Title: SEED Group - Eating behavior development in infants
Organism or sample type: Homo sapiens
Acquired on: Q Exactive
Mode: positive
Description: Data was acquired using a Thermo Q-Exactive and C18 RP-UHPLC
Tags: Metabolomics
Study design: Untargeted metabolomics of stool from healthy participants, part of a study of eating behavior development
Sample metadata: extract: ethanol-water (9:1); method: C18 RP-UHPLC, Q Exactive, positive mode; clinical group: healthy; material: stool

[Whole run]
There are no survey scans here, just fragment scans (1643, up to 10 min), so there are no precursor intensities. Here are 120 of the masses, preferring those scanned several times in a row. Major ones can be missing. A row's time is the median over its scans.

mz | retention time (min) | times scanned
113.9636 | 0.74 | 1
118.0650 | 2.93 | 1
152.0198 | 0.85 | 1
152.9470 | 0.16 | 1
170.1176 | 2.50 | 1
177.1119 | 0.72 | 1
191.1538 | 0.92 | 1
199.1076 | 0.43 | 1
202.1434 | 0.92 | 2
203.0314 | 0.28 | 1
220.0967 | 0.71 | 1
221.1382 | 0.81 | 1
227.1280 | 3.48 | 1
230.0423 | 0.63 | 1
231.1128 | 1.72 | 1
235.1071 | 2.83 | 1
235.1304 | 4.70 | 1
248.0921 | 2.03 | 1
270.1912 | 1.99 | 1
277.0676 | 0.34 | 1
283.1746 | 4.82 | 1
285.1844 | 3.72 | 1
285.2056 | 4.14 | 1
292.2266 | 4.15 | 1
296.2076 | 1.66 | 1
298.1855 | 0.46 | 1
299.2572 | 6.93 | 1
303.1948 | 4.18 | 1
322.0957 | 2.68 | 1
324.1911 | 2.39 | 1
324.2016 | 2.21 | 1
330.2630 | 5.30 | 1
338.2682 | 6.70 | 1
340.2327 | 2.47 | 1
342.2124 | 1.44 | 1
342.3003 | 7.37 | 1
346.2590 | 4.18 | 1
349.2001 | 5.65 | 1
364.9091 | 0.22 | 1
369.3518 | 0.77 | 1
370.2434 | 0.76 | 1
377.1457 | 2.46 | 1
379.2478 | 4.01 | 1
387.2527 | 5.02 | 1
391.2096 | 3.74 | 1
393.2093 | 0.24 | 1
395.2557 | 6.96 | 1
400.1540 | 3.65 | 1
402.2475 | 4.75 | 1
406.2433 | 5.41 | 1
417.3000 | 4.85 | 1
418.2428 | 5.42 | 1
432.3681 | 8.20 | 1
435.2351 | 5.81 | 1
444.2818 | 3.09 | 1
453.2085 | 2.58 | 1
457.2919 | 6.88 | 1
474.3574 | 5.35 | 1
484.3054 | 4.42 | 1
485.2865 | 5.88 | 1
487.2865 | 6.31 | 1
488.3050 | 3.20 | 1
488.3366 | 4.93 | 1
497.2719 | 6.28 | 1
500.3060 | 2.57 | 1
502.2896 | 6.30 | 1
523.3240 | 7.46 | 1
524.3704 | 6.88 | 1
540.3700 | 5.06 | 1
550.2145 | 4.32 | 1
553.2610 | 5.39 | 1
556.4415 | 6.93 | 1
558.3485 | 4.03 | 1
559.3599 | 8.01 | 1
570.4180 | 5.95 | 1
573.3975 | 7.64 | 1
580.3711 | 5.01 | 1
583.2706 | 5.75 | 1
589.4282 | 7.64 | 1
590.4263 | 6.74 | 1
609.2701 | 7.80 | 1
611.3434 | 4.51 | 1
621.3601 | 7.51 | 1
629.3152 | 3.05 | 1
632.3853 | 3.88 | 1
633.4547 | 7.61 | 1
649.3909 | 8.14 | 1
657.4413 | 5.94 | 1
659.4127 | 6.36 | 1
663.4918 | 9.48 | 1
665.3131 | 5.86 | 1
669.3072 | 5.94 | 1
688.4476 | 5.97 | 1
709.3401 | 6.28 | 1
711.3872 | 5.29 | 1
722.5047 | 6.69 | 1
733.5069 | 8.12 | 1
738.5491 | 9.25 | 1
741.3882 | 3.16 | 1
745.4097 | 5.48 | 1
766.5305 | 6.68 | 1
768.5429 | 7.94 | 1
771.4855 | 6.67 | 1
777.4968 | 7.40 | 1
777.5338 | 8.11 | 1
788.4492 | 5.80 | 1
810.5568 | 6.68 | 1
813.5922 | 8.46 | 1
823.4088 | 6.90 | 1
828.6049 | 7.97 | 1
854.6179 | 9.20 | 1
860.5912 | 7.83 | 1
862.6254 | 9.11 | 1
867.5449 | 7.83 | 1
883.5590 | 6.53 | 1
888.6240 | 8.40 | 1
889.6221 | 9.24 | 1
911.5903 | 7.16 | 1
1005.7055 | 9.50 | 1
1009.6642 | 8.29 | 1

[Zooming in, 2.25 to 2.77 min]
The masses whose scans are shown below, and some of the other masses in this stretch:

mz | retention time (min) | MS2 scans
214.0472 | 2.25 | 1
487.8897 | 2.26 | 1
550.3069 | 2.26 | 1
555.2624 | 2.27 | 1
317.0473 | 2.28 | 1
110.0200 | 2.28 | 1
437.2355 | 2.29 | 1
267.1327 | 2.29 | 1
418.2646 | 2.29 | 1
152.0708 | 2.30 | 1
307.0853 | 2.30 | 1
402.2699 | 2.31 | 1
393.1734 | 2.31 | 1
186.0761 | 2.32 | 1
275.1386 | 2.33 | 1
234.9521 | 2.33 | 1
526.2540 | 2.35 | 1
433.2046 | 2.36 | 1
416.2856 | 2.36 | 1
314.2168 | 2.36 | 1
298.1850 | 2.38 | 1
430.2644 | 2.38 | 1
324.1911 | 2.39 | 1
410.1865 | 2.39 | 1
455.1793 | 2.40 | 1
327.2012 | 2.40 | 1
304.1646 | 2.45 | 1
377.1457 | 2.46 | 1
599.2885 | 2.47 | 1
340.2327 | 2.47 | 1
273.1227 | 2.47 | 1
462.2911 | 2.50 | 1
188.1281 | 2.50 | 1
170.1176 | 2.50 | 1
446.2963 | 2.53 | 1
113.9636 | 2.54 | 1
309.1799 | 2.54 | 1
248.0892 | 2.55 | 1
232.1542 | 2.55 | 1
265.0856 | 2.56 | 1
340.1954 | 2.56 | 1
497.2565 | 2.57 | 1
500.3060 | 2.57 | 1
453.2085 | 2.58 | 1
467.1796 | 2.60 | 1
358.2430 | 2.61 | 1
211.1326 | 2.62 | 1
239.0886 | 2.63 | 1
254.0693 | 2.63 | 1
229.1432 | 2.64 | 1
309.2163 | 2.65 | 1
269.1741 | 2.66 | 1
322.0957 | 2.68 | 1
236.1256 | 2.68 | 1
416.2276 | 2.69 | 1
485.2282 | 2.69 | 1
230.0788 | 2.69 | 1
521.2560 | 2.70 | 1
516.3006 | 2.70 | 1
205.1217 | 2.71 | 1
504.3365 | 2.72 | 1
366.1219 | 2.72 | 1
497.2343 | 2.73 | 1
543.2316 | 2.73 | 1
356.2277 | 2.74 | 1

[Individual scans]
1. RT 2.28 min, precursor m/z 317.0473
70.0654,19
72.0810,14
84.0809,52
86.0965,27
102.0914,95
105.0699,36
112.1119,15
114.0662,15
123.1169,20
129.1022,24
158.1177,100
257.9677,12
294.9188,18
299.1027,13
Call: Fragments with one fitting formula: 112.1119 C7H14N+, 105.0699 C8H9+, 86.0965 C5H12N+, 84.0809 C5H10N+, 72.0810 C4H10N+, 70.0654 C4H8N+.

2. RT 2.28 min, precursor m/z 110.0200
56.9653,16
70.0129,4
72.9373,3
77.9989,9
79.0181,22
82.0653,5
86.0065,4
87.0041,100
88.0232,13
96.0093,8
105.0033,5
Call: Reads as inorganic or metal-containing ion. This scan alone may not settle the call.

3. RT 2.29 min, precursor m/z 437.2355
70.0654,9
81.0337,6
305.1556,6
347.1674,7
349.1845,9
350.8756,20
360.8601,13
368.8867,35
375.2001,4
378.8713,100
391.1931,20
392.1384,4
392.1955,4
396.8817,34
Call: Precursor loses C2H6O to 391.1931. Fragments with one fitting formula: 81.0337 C5H5O+, 70.0654 C4H8N+.

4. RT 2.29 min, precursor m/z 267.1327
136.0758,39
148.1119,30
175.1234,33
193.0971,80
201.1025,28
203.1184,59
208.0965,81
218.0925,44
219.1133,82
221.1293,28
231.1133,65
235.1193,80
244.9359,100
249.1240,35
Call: Fragments with one fitting formula: 148.1119 C10H14N+.

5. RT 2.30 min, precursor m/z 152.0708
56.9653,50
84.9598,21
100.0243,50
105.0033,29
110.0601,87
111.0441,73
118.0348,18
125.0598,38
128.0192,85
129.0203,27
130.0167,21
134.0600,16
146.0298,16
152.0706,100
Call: Ion formula C8H10NO2+; adduct and structure open.

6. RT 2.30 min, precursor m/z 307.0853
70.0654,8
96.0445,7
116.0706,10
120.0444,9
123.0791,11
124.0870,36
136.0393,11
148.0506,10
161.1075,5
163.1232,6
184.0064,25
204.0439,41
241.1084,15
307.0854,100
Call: Likely Cc1cc(C)nc(NS(=O)(=O)c2ccc(NC=O)cc2)n1 (C13H14N4O3S, [M+H]+). Likely class: Benzene and substituted derivatives.
Candidates for C13H14N4O3S [M+H]+, with the chance of each:
Cc1cc(C)nc(NS(=O)(=O)c2ccc(NC=O)cc2)n1, p=0.72
something else, p=0.28
Fragment ions:
307.0854 C13H15N4O3S+ precursor
241.1084 C13H13N4O+
204.0439 C6H10N3O3S+
184.0064 C7H6NO3S+ (*S(=O)(=O)c1ccc(NC=O)cc1)
163.1232 C10H15N2+
161.1075 C10H13N2+
148.0506 C7H6N3O+
136.0393 C7H6NO2+
124.0870 C6H10N3+ (*Nc1nc(C)cc(C)n1)
123.0791 C6H9N3+•
120.0444 C7H6NO+ (*c1ccc(NC=O)cc1)
116.0706 C5H10NO2+
96.0445 C5H6NO+
70.0654 C4H8N+

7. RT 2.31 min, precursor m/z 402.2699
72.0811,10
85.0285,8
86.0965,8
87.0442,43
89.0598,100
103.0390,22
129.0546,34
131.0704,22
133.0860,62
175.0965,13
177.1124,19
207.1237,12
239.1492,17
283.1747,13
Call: Likely formula C17H36O9 ([M+NH4]+, ion C17H40NO9+). Likely class: Organooxygen compounds.
Candidates for C17H36O9 [M+NH4]+, with the chance of each:
COCCOCCOCCOCCOCCOCCOCCOCCO, p=0.28
something else, p=0.72
Fragment ions:
283.1747 C12H27O7+
239.1492 C10H23O6+
207.1237 C9H19O5+
177.1124 C8H17O4+
175.0965 C8H15O4+
131.0704 C6H11O3+
129.0546 C6H9O3+
103.0390 C4H7O3+
89.0598 C4H9O2+
87.0442 C4H7O2+
85.0285 C4H5O2+

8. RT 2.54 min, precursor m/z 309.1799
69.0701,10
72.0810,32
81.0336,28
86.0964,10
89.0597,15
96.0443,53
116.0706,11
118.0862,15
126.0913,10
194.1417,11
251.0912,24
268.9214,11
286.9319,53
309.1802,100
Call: Likely formula C16H24N2O4 ([M+H]+, ion C16H25N2O4+).
Fragment ions:
309.1802 C16H25N2O4+ precursor
194.1417 C11H18N2O+•
126.0913 C7H12NO+
118.0862 C5H12NO2+
116.0706 C5H10NO2+
96.0443 C5H6NO+
86.0964 C5H12N+
81.0336 C5H5O+
72.0810 C4H10N+
69.0701 C5H9+

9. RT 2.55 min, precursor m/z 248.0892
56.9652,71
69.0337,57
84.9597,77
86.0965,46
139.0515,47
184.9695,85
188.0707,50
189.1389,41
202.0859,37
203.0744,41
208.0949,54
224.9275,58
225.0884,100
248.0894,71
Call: Ion formula probably C11H15NNaO4+. This scan alone may not settle the call.

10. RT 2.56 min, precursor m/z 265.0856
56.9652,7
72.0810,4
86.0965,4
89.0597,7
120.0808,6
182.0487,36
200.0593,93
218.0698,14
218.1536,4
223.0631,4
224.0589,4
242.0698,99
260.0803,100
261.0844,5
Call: Fragments with one fitting formula: 120.0808 C8H10N+, 89.0597 C4H9O2+.

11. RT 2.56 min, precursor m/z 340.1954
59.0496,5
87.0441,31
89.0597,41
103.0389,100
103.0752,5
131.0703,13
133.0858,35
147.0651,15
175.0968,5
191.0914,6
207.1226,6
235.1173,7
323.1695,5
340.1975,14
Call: [M+NH4]+ of C14H26O8; best candidate, uncertain: 1,4,7,10,13,16,19-heptaoxacyclohenicosan-2-one, O=C1COCCOCCOCCOCCOCCOCCO1.
Candidates for C14H26O8 [M+NH4]+, with the chance of each:
1,4,7,10,13,16,19-heptaoxacyclohenicosan-2-one, O=C1COCCOCCOCCOCCOCCOCCO1, p=0.64
something else, p=0.36
Fragment ions:
340.1975 C14H30NO8+ precursor
323.1695 C14H27O8+
235.1173 C10H19O6+
207.1226 C9H19O5+
191.0914 C8H15O5+
175.0968 C8H15O4+
147.0651 C6H11O4+
131.0703 C6H11O3+
103.0752 C5H11O2+
103.0389 C4H7O3+
89.0597 C4H9O2+
87.0441 C4H7O2+
59.0496 C3H7O+

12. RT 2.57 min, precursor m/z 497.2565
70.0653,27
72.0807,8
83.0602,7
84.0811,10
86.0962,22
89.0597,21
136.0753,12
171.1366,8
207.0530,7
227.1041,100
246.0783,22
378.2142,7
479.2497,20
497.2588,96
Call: Fragments with one fitting formula: 89.0597 C4H9O2+, 86.0962 C5H12N+, 84.0811 C5H10N+, 83.0602 C4H7N2+, 72.0807 C4H10N+, 70.0653 C4H8N+.

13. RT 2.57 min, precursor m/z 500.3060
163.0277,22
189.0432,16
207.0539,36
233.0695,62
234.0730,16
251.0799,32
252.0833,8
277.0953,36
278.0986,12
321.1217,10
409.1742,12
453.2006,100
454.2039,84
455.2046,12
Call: Ion formula probably C23H42N5O7+. This scan alone may not settle the call. Some main peaks are unassigned, so the spectrum may be mixed.

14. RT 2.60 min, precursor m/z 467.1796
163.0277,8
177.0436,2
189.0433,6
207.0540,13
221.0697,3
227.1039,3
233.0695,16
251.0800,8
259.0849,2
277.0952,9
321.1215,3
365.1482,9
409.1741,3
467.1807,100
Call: Precursor loses C6H10O4 to 321.1215. Ranked ion formulas (unconfirmed): C21H33NaO8P+, score 0.39.

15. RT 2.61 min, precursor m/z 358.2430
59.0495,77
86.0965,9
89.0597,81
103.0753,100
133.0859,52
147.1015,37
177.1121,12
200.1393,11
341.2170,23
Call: Likely COCCOCCOCCOCCOCCOCCOCCO (C15H32O8, [M+NH4]+). Likely class: Organooxygen compounds.
Candidates for C15H32O8 [M+NH4]+, with the chance of each:
COCCOCCOCCOCCOCCOCCOCCO, p=0.79
something else, p=0.21
Fragment ions:
341.2170 C15H33O8+
177.1121 C8H17O4+
147.1015 C7H15O3+ (*CCOCCOCCOC)
103.0753 C5H11O2+ (*CCOCCOC)
89.0597 C4H9O2+
59.0495 C3H7O+

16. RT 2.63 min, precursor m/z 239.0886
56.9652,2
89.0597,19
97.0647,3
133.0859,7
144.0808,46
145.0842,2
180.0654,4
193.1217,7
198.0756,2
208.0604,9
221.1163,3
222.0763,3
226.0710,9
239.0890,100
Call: Ion formula probably C10H16NaO5+. This spectrum alone may not be enough to confirm it.

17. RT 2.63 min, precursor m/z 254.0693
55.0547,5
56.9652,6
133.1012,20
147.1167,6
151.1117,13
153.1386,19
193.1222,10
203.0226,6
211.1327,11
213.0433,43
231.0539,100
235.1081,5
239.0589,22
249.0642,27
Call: Reads as metal adduct ion. This scan alone may not settle the call.

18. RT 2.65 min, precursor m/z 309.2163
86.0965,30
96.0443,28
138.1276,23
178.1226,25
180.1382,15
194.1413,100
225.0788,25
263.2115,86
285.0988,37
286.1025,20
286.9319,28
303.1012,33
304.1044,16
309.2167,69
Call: Precursor loses CH2O2 to 263.2115. Fragments with one fitting formula: 138.1276 C9H16N+, 86.0965 C5H12N+.

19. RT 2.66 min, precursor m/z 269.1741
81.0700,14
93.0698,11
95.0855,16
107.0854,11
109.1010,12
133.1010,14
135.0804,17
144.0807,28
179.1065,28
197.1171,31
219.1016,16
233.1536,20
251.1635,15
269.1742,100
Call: Precursor loses H2O to 251.1635, 2 H2O to 233.1536. Fragments with one fitting formula: 144.0807 C10H10N+, 109.1010 C8H13+, 107.0854 C8H11+, 95.0855 C7H11+, 93.0698 C7H9+, 81.0700 C6H9+.

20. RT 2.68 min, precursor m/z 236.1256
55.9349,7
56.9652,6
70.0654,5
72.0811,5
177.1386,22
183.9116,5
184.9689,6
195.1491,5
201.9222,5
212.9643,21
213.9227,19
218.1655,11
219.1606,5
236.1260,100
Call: Ion formula C11H19NNaO3+; adduct and structure open. This ion alone may not settle the call.

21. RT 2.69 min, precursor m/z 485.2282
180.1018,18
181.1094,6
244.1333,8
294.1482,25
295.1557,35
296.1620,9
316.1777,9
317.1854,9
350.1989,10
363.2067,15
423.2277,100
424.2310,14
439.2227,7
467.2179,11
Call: Precursor loses H2O to 467.2179. Ranked ion formulas (unconfirmed): C26H33N2O7+, score 0.88. If right, neutral C26H32N2O7, [M+H]+. Assuming C26H33N2O7+: assigned product ions: 467.2179 C26H31N2O6+, 439.2227 C25H31N2O5+, 423.2277 C25H31N2O4+, 363.2067 C23H27N2O2+, 317.1854 C18H25N2O3+, 294.1482 C19H20NO2+, 244.1333 C15H18NO2+, 180.1018 C10H14NO2+.

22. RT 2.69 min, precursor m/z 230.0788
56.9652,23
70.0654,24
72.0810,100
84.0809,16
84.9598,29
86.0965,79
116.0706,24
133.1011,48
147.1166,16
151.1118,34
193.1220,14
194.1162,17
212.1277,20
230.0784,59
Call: [M+Na]+ of C11H13NO3; best candidate, uncertain: N-acetylphenylalanine, CC(=O)NC(Cc1ccccc1)C(=O)O. This scan alone may not settle the call.
Candidates for C11H13NO3 [M+Na]+, with the chance of each:
N-acetylphenylalanine, CC(=O)NC(Cc1ccccc1)C(=O)O, p=0.50
something else, p=0.50
Fragment ions:
230.0784 C11H13NNaO3+ precursor
116.0706 C5H10NO2+
84.0809 C5H10N+
72.0810 C4H10N+
70.0654 C4H8N+

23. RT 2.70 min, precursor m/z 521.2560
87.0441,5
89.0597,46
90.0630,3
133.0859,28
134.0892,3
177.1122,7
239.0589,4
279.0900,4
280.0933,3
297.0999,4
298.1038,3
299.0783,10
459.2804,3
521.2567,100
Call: Likely formula C22H42O12 ([M+Na]+, ion C22H42NaO12+). This ion alone may not settle the call.
Fragment ions:
521.2567 C22H42NaO12+ precursor
177.1122 C8H17O4+
89.0597 C4H9O2+
87.0441 C4H7O2+

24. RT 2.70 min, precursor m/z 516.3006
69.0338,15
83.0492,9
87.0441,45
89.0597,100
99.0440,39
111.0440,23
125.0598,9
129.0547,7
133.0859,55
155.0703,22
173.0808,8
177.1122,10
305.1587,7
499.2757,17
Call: Elutes with scan 23, and the two masses fit one molecule, C22H42O12, as [M+Na]+ there and [M+NH4]+ here. So this ion is probably C22H46NO12+.
Candidates for C22H42O12 [M+NH4]+, with the chance of each:
OCCOCCOCCOCCOC1COC2C(OCCOCCOCCOCCO)COC12, p=0.28
O=C(CCCCC(=O)OCCOCCOCCOCCO)OCCOCCOCCOCCO, p=0.06
OCCOCCOCCOCCOCCOC1COC2C(OCCOCCOCCO)COC12 (in silico), p=0.03
something else, p=0.63
Fragment ions:
499.2757 C22H43O12+
177.1122 C8H17O4+
173.0808 C8H13O4+
155.0703 C8H11O3+
129.0547 C6H9O3+
125.0598 C7H9O2+
111.0440 C6H7O2+
99.0440 C5H7O2+
89.0597 C4H9O2+
87.0441 C4H7O2+
83.0492 C5H7O+
69.0338 C4H5O+

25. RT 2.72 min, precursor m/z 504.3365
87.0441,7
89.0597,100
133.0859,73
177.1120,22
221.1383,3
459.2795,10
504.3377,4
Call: [M+NH4]+ of C22H46O11; best candidate, uncertain: CCOCCOCCOCCOCCOCCOCCOCCOCCOCCOCCO. Likely class: Organooxygen compounds.
Candidates for C22H46O11 [M+NH4]+, with the chance of each:
CCOCCOCCOCCOCCOCCOCCOCCOCCOCCOCCO, p=0.64
OCCOCCOCCOCCOCCCCOCCOCCOCCOCCOCCO, p=0.03
something else, p=0.33
Fragment ions:
504.3377 C22H50NO11+ precursor
459.2795 C20H43O11+
177.1120 C8H17O4+
89.0597 C4H9O2+
87.0441 C4H7O2+

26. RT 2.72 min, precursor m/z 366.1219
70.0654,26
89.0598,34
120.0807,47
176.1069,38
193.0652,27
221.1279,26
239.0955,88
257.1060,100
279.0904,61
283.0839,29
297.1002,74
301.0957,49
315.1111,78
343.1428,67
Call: Ranked ion formulas (unconfirmed): C14H24NO8S+, score 0.50. Assuming C14H24NO8S+: fragments: 301.0957 C10H21O8S+, 297.1002 C11H21O7S+, 283.0839 C10H19O7S+, 279.0904 C11H19O6S+, 257.1060 C9H21O6S+, 239.0955 C9H19O5S+, 193.0652 C14H9O+, 176.1069 C11H14NO+, 120.0807 C8H10N+, 89.0598 C4H9O2+, 70.0654 C4H8N+.

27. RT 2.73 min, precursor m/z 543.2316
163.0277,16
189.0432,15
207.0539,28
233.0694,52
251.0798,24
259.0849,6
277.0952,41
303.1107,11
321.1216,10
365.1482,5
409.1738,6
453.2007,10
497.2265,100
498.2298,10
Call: Ion formula probably C26H36N2NaO9+. This ion alone may not settle the call.
Fragment ions:
497.2265 C25H34N2NaO7+
365.1482 C19H22N2NaO4+
321.1216 C17H18N2NaO3+
303.1107 C17H16N2NaO2+
277.0952 C15H14N2NaO2+
259.0849 C15H12N2NaO+
251.0798 C13H12N2NaO2+
233.0694 C13H10N2NaO+
207.0539 C11H8N2NaO+
189.0432 C11H6N2Na+

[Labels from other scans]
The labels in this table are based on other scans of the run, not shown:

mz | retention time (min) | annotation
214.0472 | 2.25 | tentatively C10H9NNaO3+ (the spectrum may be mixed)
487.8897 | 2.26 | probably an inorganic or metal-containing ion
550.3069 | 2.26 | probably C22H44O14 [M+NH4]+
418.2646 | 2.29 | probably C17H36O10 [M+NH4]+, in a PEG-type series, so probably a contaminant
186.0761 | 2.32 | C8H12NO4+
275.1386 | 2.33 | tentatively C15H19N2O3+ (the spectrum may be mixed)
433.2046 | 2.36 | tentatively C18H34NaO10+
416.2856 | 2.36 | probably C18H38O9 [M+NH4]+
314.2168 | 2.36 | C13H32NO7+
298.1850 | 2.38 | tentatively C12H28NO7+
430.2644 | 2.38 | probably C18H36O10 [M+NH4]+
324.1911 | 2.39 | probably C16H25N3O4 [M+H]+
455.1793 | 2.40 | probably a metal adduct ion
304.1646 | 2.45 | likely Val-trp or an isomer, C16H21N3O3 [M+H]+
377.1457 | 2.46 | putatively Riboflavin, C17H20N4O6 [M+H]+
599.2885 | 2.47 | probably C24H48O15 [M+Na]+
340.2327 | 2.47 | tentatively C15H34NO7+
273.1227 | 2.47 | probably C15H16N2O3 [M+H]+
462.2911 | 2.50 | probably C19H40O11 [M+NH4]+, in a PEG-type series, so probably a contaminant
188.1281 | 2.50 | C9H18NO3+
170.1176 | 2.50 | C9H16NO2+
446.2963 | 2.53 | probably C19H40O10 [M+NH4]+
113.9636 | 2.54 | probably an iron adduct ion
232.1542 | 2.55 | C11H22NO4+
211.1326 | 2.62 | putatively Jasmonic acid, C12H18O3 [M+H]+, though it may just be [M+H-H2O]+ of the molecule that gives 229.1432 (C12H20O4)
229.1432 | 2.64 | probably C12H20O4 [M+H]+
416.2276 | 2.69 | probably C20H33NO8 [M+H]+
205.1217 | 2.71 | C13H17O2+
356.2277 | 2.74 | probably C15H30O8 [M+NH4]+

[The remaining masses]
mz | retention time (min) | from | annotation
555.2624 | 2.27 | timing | probably [M+Na]+ of the molecule that gives 550.3069 (C22H44O14)
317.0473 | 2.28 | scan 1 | unknown
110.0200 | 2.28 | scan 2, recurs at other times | probably an inorganic or metal-containing ion (perhaps background, or a peak's tail)
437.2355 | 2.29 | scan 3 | unknown
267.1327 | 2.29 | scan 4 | unknown
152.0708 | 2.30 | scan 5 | probably C8H10NO2+
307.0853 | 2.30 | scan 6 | likely Cc1cc(C)nc(NS(=O)(=O)c2ccc(NC=O)cc2)n1, C13H14N4O3S [M+H]+
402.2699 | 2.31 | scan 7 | probably C17H36O9 [M+NH4]+
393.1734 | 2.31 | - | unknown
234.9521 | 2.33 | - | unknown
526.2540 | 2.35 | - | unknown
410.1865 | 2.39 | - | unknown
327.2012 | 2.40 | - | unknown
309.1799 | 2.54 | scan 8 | probably C16H24N2O4 [M+H]+
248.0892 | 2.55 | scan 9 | tentatively C11H15NNaO4+
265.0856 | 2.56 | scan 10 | unknown
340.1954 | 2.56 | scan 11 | tentatively 1,4,7,10,13,16,19-heptaoxacyclohenicosan-2-one, C14H26O8 [M+NH4]+, usually a lab contaminant
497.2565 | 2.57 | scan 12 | unknown
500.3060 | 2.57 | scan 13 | tentatively C23H42N5O7+ (the spectrum may be mixed)
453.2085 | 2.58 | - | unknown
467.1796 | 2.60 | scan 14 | unknown
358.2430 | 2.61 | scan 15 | likely COCCOCCOCCOCCOCCOCCOCCO, C15H32O8 [M+NH4]+, usually a lab contaminant
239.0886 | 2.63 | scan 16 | tentatively C10H16NaO5+
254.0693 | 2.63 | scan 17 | probably a metal adduct ion
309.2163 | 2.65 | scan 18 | unknown
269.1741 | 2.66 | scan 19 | unknown
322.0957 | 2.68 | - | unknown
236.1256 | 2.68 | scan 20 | probably C11H19NNaO3+
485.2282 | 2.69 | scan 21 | unknown
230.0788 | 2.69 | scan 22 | tentatively N-acetylphenylalanine, C11H13NO3 [M+Na]+
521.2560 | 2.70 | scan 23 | probably C22H42O12 [M+Na]+
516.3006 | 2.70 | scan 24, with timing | probably [M+NH4]+ of the molecule that gives 521.2560 (C22H42O12)
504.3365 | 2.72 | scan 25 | tentatively CCOCCOCCOCCOCCOCCOCCOCCOCCOCCOCCO, C22H46O11 [M+NH4]+, usually a lab contaminant
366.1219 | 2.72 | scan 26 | unknown
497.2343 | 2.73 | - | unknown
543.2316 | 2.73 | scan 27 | tentatively C26H36N2NaO9+

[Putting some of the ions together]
- At 2.26 min, 2 masses probably come from one molecule, C22H44O14: 550.3069 [M+NH4]+ and 555.2624 [M+Na]+.
- At 2.70 min, 2 masses probably come from one molecule, C22H42O12: 521.2560 [M+Na]+ and 516.3006 [M+NH4]+.